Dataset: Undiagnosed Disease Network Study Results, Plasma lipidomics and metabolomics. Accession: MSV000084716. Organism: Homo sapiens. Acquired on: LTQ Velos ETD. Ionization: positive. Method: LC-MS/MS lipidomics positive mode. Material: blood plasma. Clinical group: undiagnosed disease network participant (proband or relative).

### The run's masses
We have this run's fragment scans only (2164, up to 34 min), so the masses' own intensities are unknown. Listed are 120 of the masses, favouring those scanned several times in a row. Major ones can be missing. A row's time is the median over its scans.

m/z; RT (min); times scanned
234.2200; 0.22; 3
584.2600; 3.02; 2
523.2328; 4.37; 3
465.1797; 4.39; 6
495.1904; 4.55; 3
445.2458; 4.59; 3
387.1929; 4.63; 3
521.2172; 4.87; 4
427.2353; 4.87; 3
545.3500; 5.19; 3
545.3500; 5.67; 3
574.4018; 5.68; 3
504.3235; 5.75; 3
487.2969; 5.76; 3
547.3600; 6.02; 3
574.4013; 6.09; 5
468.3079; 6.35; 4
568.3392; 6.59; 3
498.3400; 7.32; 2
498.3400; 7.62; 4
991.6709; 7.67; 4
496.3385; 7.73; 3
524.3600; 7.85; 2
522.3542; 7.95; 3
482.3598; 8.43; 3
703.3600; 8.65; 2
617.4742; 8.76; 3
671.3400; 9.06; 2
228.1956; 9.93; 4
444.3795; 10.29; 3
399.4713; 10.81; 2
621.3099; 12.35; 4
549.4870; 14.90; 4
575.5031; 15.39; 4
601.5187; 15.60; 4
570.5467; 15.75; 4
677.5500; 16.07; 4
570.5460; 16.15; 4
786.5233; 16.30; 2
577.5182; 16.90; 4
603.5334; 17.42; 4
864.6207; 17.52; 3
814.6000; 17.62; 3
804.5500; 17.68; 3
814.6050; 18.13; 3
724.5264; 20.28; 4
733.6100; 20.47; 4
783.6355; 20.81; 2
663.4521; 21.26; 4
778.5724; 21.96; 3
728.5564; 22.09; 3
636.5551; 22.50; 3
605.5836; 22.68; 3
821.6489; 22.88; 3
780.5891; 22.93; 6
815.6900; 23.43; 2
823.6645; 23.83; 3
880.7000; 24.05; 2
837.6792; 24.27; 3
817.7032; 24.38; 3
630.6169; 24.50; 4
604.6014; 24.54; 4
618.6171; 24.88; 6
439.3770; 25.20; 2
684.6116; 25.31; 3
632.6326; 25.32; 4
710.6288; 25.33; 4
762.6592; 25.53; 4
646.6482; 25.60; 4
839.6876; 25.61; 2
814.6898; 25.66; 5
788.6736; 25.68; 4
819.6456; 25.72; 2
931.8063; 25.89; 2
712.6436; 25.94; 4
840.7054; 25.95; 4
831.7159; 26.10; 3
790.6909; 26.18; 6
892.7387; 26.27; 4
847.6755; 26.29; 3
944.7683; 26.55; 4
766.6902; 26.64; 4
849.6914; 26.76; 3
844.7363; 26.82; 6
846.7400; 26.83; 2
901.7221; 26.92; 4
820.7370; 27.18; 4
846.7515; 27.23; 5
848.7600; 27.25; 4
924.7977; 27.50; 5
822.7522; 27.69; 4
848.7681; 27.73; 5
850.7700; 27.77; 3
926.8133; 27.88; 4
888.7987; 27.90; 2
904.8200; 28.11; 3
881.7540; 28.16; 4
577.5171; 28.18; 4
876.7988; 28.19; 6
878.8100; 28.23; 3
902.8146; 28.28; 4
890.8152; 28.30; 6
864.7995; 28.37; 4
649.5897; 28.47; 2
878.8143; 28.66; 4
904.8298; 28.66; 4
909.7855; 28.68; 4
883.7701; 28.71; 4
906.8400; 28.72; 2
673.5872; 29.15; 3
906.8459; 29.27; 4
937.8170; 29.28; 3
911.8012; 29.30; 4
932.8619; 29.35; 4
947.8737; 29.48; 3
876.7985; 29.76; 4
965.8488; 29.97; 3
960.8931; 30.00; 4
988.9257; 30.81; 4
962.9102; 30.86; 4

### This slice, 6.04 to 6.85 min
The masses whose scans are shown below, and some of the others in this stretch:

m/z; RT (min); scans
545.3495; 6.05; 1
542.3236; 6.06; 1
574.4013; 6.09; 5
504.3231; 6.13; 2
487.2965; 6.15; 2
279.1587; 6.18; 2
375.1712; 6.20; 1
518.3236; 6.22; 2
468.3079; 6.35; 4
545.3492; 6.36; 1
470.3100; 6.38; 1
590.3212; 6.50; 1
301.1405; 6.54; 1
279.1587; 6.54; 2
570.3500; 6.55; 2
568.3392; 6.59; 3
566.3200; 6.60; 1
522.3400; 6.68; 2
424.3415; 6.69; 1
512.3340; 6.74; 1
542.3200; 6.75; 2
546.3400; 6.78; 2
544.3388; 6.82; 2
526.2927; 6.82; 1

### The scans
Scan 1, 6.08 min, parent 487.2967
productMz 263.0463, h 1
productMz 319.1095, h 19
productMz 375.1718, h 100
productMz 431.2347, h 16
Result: [M+H]+ of C29H43O4P; best candidate, uncertain: CC(C)(C)c1cc2c(c(C(C)(C)C)c1)OP(=O)(O)Oc1c(cc(C(C)(C)C)cc1C(C)(C)C)C2. Confidence 0.54. Likely class: Organic phosphoric acids and derivatives.
Peak formulas, by exact mass:
  431.2347 = C25H36O4P+ loss of C4H8
  375.1718 = C21H28O4P+
  319.1095 = C17H20O4P+
Possible structures for C29H43O4P [M+H]+ (probability):
  CC(C)(C)c1cc2c(c(C(C)(C)C)c1)OP(=O)(O)Oc1c(cc(C(C)(C)C)cc1C(C)(C)C)C2, p=0.54
  CC(C)(C)c1ccc2c(C(C)(C)C)c1Cc1c(C(C)(C)C)ccc(c1C(C)(C)C)OP(=O)(O)O2, p=0.04
  COP1(=O)Oc2c(cc(C(C)(C)C)cc2C(C)(C)C)-c2cc(C(C)(C)C)cc(C(C)(C)C)c2O1, p=0.04
  CC(C)(C)c1cc2c(c(C(C)(C)C)c1)Cc1c(cc(C(C)(C)C)cc1C(C)(C)C)OP(=O)(O)O2, p=0.04
  none of these, p=0.34

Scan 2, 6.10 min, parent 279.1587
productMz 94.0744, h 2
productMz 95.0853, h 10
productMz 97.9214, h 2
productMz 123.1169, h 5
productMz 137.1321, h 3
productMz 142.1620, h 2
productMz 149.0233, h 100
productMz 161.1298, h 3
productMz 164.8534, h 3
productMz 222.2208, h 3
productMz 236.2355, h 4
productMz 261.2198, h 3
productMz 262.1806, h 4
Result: [M+H]+ of C16H22O4; a weak lead is Dibutyl phthalate, CCCCOC(=O)c1ccccc1C(=O)OCCCC or something close to it. Confidence 0.51. Likely class: Benzene and substituted derivatives.
Peak formulas, by exact mass:
  149.0233 = C8H5O3+
  123.1169 = C9H15+
  95.0853 = C7H11+

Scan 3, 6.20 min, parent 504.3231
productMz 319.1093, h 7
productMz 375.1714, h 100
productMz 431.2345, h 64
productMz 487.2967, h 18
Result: Comes out with scan 1, and together they fit one molecule, C29H43O4P, as [M+H]+ there and [M+NH4]+ here. The ion is then C29H47NO4P+.
Peak formulas, by exact mass:
  487.2967 = C29H44O4P+ loss of NH3
  431.2345 = C25H36O4P+ loss of C4H11N
  375.1714 = C21H28O4P+
  319.1093 = C17H20O4P+
Possible structures for C29H43O4P [M+NH4]+ (probability):
  CC(C)(C)c1cc2c(c(C(C)(C)C)c1)OP(=O)(O)Oc1c(cc(C(C)(C)C)cc1C(C)(C)C)C2, p=0.47
  none of these, p=0.53

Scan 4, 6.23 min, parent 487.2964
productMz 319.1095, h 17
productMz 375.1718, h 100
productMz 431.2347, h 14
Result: [M+H]+ of C29H43O4P; best candidate, uncertain: CC(C)(C)c1cc2c(c(C(C)(C)C)c1)OP(=O)(O)Oc1c(cc(C(C)(C)C)cc1C(C)(C)C)C2. Confidence 0.53. Likely class: Organic phosphoric acids and derivatives.
Peak formulas, by exact mass:
  431.2347 = C25H36O4P+ loss of C4H8
  375.1718 = C21H28O4P+
  319.1095 = C17H20O4P+
Possible structures for C29H43O4P [M+H]+ (probability):
  CC(C)(C)c1cc2c(c(C(C)(C)C)c1)OP(=O)(O)Oc1c(cc(C(C)(C)C)cc1C(C)(C)C)C2, p=0.53
  CC(C)(C)c1ccc2c(C(C)(C)C)c1Cc1c(C(C)(C)C)ccc(c1C(C)(C)C)OP(=O)(O)O2, p=0.04
  COP1(=O)Oc2c(cc(C(C)(C)C)cc2C(C)(C)C)-c2cc(C(C)(C)C)cc(C(C)(C)C)c2O1, p=0.04
  CC(C)(C)c1cc2c(c(C(C)(C)C)c1)Cc1c(cc(C(C)(C)C)cc1C(C)(C)C)OP(=O)(O)O2, p=0.04
  none of these, p=0.35

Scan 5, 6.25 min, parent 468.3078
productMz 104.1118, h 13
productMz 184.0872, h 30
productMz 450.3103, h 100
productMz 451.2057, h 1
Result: Ion formula C22H47NO7P+; adduct and structure open. This scan alone may not settle the call. Much of the strong signal is not assigned to this ion.

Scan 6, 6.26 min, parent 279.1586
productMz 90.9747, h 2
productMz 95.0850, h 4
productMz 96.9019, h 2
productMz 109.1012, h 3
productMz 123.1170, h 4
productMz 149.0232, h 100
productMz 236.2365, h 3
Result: [M+H]+ of C16H22O4; a weak lead is Dibutyl phthalate, CCCCOC(=O)c1ccccc1C(=O)OCCCC or something close to it. Confidence 0.52. Likely class: Benzene and substituted derivatives.
Peak formulas, by exact mass:
  149.0232 = C8H5O3+

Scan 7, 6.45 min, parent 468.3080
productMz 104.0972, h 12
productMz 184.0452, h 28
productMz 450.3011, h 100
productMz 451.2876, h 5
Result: Ion formula probably C22H47NO7P+. This scan alone may not settle the call.

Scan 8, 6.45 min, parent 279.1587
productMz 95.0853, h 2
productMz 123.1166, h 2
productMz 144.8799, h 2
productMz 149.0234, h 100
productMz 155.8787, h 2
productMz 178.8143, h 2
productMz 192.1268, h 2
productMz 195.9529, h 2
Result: [M+H]+ of C16H22O4; a weak lead is Dibutyl phthalate, CCCCOC(=O)c1ccccc1C(=O)OCCCC or something close to it. Confidence 0.52. Likely class: Benzene and substituted derivatives.
Peak formulas, by exact mass:
  149.0234 = C8H5O3+

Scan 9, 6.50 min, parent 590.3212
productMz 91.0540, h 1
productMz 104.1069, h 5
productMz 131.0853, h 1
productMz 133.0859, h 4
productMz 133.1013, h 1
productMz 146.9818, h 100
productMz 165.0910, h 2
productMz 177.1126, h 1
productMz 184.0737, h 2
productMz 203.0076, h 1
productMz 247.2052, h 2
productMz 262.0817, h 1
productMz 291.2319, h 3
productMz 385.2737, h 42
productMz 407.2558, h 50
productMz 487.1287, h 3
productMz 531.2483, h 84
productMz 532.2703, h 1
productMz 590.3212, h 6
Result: Likely the lipid LPC 22:6 (C30H50NO7P, [M+Na]+). Confidence 0.76.
Peak formulas, by exact mass:
  590.3212 = precursor
  531.2483 = C27H41NaO7P+ loss of C3H9N
  385.2737 = C25H37O3+
  146.9818 = C2H5NaO4P+
  104.1069 = C5H14NO+

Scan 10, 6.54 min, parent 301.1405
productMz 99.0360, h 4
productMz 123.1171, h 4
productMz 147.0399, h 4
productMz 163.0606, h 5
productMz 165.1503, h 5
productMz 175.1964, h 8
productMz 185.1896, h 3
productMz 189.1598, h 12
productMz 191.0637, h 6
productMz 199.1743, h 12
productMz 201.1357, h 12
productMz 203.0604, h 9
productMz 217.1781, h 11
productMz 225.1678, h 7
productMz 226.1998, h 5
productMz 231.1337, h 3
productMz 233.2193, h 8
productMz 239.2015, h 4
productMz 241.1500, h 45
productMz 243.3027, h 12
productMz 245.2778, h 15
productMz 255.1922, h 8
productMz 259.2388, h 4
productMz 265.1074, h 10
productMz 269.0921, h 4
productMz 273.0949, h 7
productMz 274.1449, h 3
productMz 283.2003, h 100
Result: Ion formula C16H22NaO4+; adduct and structure open. This ion alone may not settle the call. Much of the strong signal is not assigned to this ion.

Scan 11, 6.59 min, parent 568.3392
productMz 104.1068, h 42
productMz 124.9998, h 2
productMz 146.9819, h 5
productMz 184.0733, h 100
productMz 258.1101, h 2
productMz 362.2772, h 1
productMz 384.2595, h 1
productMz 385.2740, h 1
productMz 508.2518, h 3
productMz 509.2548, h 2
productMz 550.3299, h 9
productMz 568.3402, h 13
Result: Likely the lipid LPC 22:6 (C30H50NO7P, [M+H]+). Confidence 0.83.
Peak formulas, by exact mass:
  568.3402 = precursor
  550.3299 = C30H49NO6P+ loss of H2O
  184.0733 = C5H15NO4P+
  104.1068 = C5H14NO+

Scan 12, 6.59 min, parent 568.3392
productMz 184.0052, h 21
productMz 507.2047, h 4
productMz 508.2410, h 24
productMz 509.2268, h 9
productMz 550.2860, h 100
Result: Ion formula C30H51NO7P+; adduct and structure open. This scan alone may not settle the call. Much of the strong signal is not assigned to this ion.

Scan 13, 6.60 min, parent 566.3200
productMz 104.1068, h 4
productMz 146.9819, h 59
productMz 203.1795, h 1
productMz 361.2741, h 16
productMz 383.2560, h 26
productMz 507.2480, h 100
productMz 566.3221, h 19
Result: Likely the lipid LPC 20:4 (C28H50NO7P, [M+Na]+). Confidence 0.85.
Peak formulas, by exact mass:
  566.3221 = precursor
  507.2480 = C25H41NaO7P+ loss of C3H9N
  361.2741 = C23H37O3+
  146.9819 = C2H5NaO4P+

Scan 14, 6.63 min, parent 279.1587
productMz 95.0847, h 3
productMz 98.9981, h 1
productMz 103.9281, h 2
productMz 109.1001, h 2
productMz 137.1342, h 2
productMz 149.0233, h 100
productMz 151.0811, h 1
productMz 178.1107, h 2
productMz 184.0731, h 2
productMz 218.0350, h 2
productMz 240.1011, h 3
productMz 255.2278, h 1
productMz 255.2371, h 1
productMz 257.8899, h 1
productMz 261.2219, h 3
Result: C16H23O4+; most likely C16H22O4 as [M+H]+. No structure assigned. Confidence 0.72. Likely class: Benzene and substituted derivatives. This scan alone may not settle the call.
Peak formulas, by exact mass:
  149.0233 = C8H5O3+
Possible structures for C16H22O4 [M+H]+ (probability):
  Dibutyl phthalate, CCCCOC(=O)c1ccccc1C(=O)OCCCC, p=0.25
  Diisobutyl phthalate, CC(C)COC(=O)c1ccccc1C(=O)OCC(C)C, p=0.06
  Octyl hydrogen phthalate, CCCCCCCCOC(=O)c1ccccc1C(=O)O, p=0.04
  none of these, p=0.65

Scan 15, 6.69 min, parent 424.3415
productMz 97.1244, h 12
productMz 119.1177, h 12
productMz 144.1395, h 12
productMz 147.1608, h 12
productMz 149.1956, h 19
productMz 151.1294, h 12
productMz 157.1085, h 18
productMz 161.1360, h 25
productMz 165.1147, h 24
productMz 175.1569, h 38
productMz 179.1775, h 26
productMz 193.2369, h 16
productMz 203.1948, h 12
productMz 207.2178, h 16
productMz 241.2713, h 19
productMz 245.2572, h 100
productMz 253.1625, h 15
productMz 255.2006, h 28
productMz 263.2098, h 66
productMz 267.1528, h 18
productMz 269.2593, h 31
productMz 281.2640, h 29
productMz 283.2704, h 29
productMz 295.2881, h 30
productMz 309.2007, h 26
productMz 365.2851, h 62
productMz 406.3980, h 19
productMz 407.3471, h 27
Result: Ion formula probably C25H46NO4+. This scan alone may not settle the call.

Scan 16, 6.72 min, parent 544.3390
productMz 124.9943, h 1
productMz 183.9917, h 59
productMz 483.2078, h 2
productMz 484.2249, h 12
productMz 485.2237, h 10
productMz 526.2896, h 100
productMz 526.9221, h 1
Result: Ion formula probably C28H51NO7P+. This scan alone may not settle the call. Much of the strong signal is not assigned to this ion.

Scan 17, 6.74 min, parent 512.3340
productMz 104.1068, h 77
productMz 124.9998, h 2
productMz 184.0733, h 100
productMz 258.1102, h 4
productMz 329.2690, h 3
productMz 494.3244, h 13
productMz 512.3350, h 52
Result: Tentatively the lipid LPC 16:0;O (C24H50NO8P, [M+H]+). Confidence 0.97.
Peak formulas, by exact mass:
  512.3350 = precursor
  494.3244 = C24H49NO7P+ loss of H2O
  258.1102 = C8H21NO6P+
  184.0733 = C5H15NO4P+
  104.1068 = C5H14NO+

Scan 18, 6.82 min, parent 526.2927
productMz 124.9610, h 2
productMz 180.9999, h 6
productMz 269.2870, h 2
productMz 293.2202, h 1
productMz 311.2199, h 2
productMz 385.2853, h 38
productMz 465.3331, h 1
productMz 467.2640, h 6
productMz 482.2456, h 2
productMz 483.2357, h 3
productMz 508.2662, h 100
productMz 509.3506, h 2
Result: Ion formula probably C30H36N7O2+. This scan alone may not settle the call. Much of the strong signal is not assigned to this ion.

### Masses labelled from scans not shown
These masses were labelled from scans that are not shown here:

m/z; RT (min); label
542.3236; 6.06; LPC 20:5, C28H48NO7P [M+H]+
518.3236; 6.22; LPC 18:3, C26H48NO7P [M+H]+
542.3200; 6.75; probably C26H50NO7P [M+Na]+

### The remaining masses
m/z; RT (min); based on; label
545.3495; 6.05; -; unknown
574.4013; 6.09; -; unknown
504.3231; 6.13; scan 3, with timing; probably [M+NH4]+ of the molecule that gives 487.2965 (C29H43O4P), usually a lab contaminant
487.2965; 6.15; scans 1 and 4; tentatively CC(C)(C)c1cc2c(c(C(C)(C)C)c1)OP(=O)(O)Oc1c(cc(C(C)(C)C)cc1C(C)(C)C)C2, C29H43O4P [M+H]+, usually a lab contaminant
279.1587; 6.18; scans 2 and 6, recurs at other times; tentatively Dibutyl phthalate or an isomer, C16H22O4 [M+H]+, usually a lab contaminant (perhaps background, or a peak's tail)
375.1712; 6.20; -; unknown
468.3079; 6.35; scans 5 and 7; probably C22H47NO7P+ (the spectrum may be mixed)
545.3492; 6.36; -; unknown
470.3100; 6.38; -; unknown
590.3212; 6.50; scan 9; likely LPC 22:6, C30H50NO7P [M+Na]+
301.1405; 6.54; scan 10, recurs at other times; probably C16H22NaO4+ (the spectrum may be mixed) (perhaps background, or a peak's tail)
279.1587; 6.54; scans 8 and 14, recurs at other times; tentatively Dibutyl phthalate or an isomer, C16H22O4 [M+H]+, usually a lab contaminant (perhaps background, or a peak's tail)
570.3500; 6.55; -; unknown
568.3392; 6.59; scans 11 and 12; likely LPC 22:6, C30H50NO7P [M+H]+
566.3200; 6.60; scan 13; likely LPC 20:4, C28H50NO7P [M+Na]+
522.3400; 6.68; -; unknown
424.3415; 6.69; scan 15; tentatively C25H46NO4+
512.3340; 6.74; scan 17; tentatively LPC 16:0;O, C24H50NO8P [M+H]+
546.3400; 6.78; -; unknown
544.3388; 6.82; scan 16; tentatively C28H51NO7P+ (the spectrum may be mixed)
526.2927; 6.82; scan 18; tentatively C30H36N7O2+ (the spectrum may be mixed)

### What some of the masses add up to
- At 6.15 min, 2 masses probably come from one molecule, tentatively CC(C)(C)c1cc2c(c(C(C)(C)C)c1)OP(=O)(O)Oc1c(cc(C(C)(C)C)cc1C(C)(C)C)C2 (C29H43O4P), usually a lab contaminant: 487.2965 [M+H]+ and 504.3231 [M+NH4]+.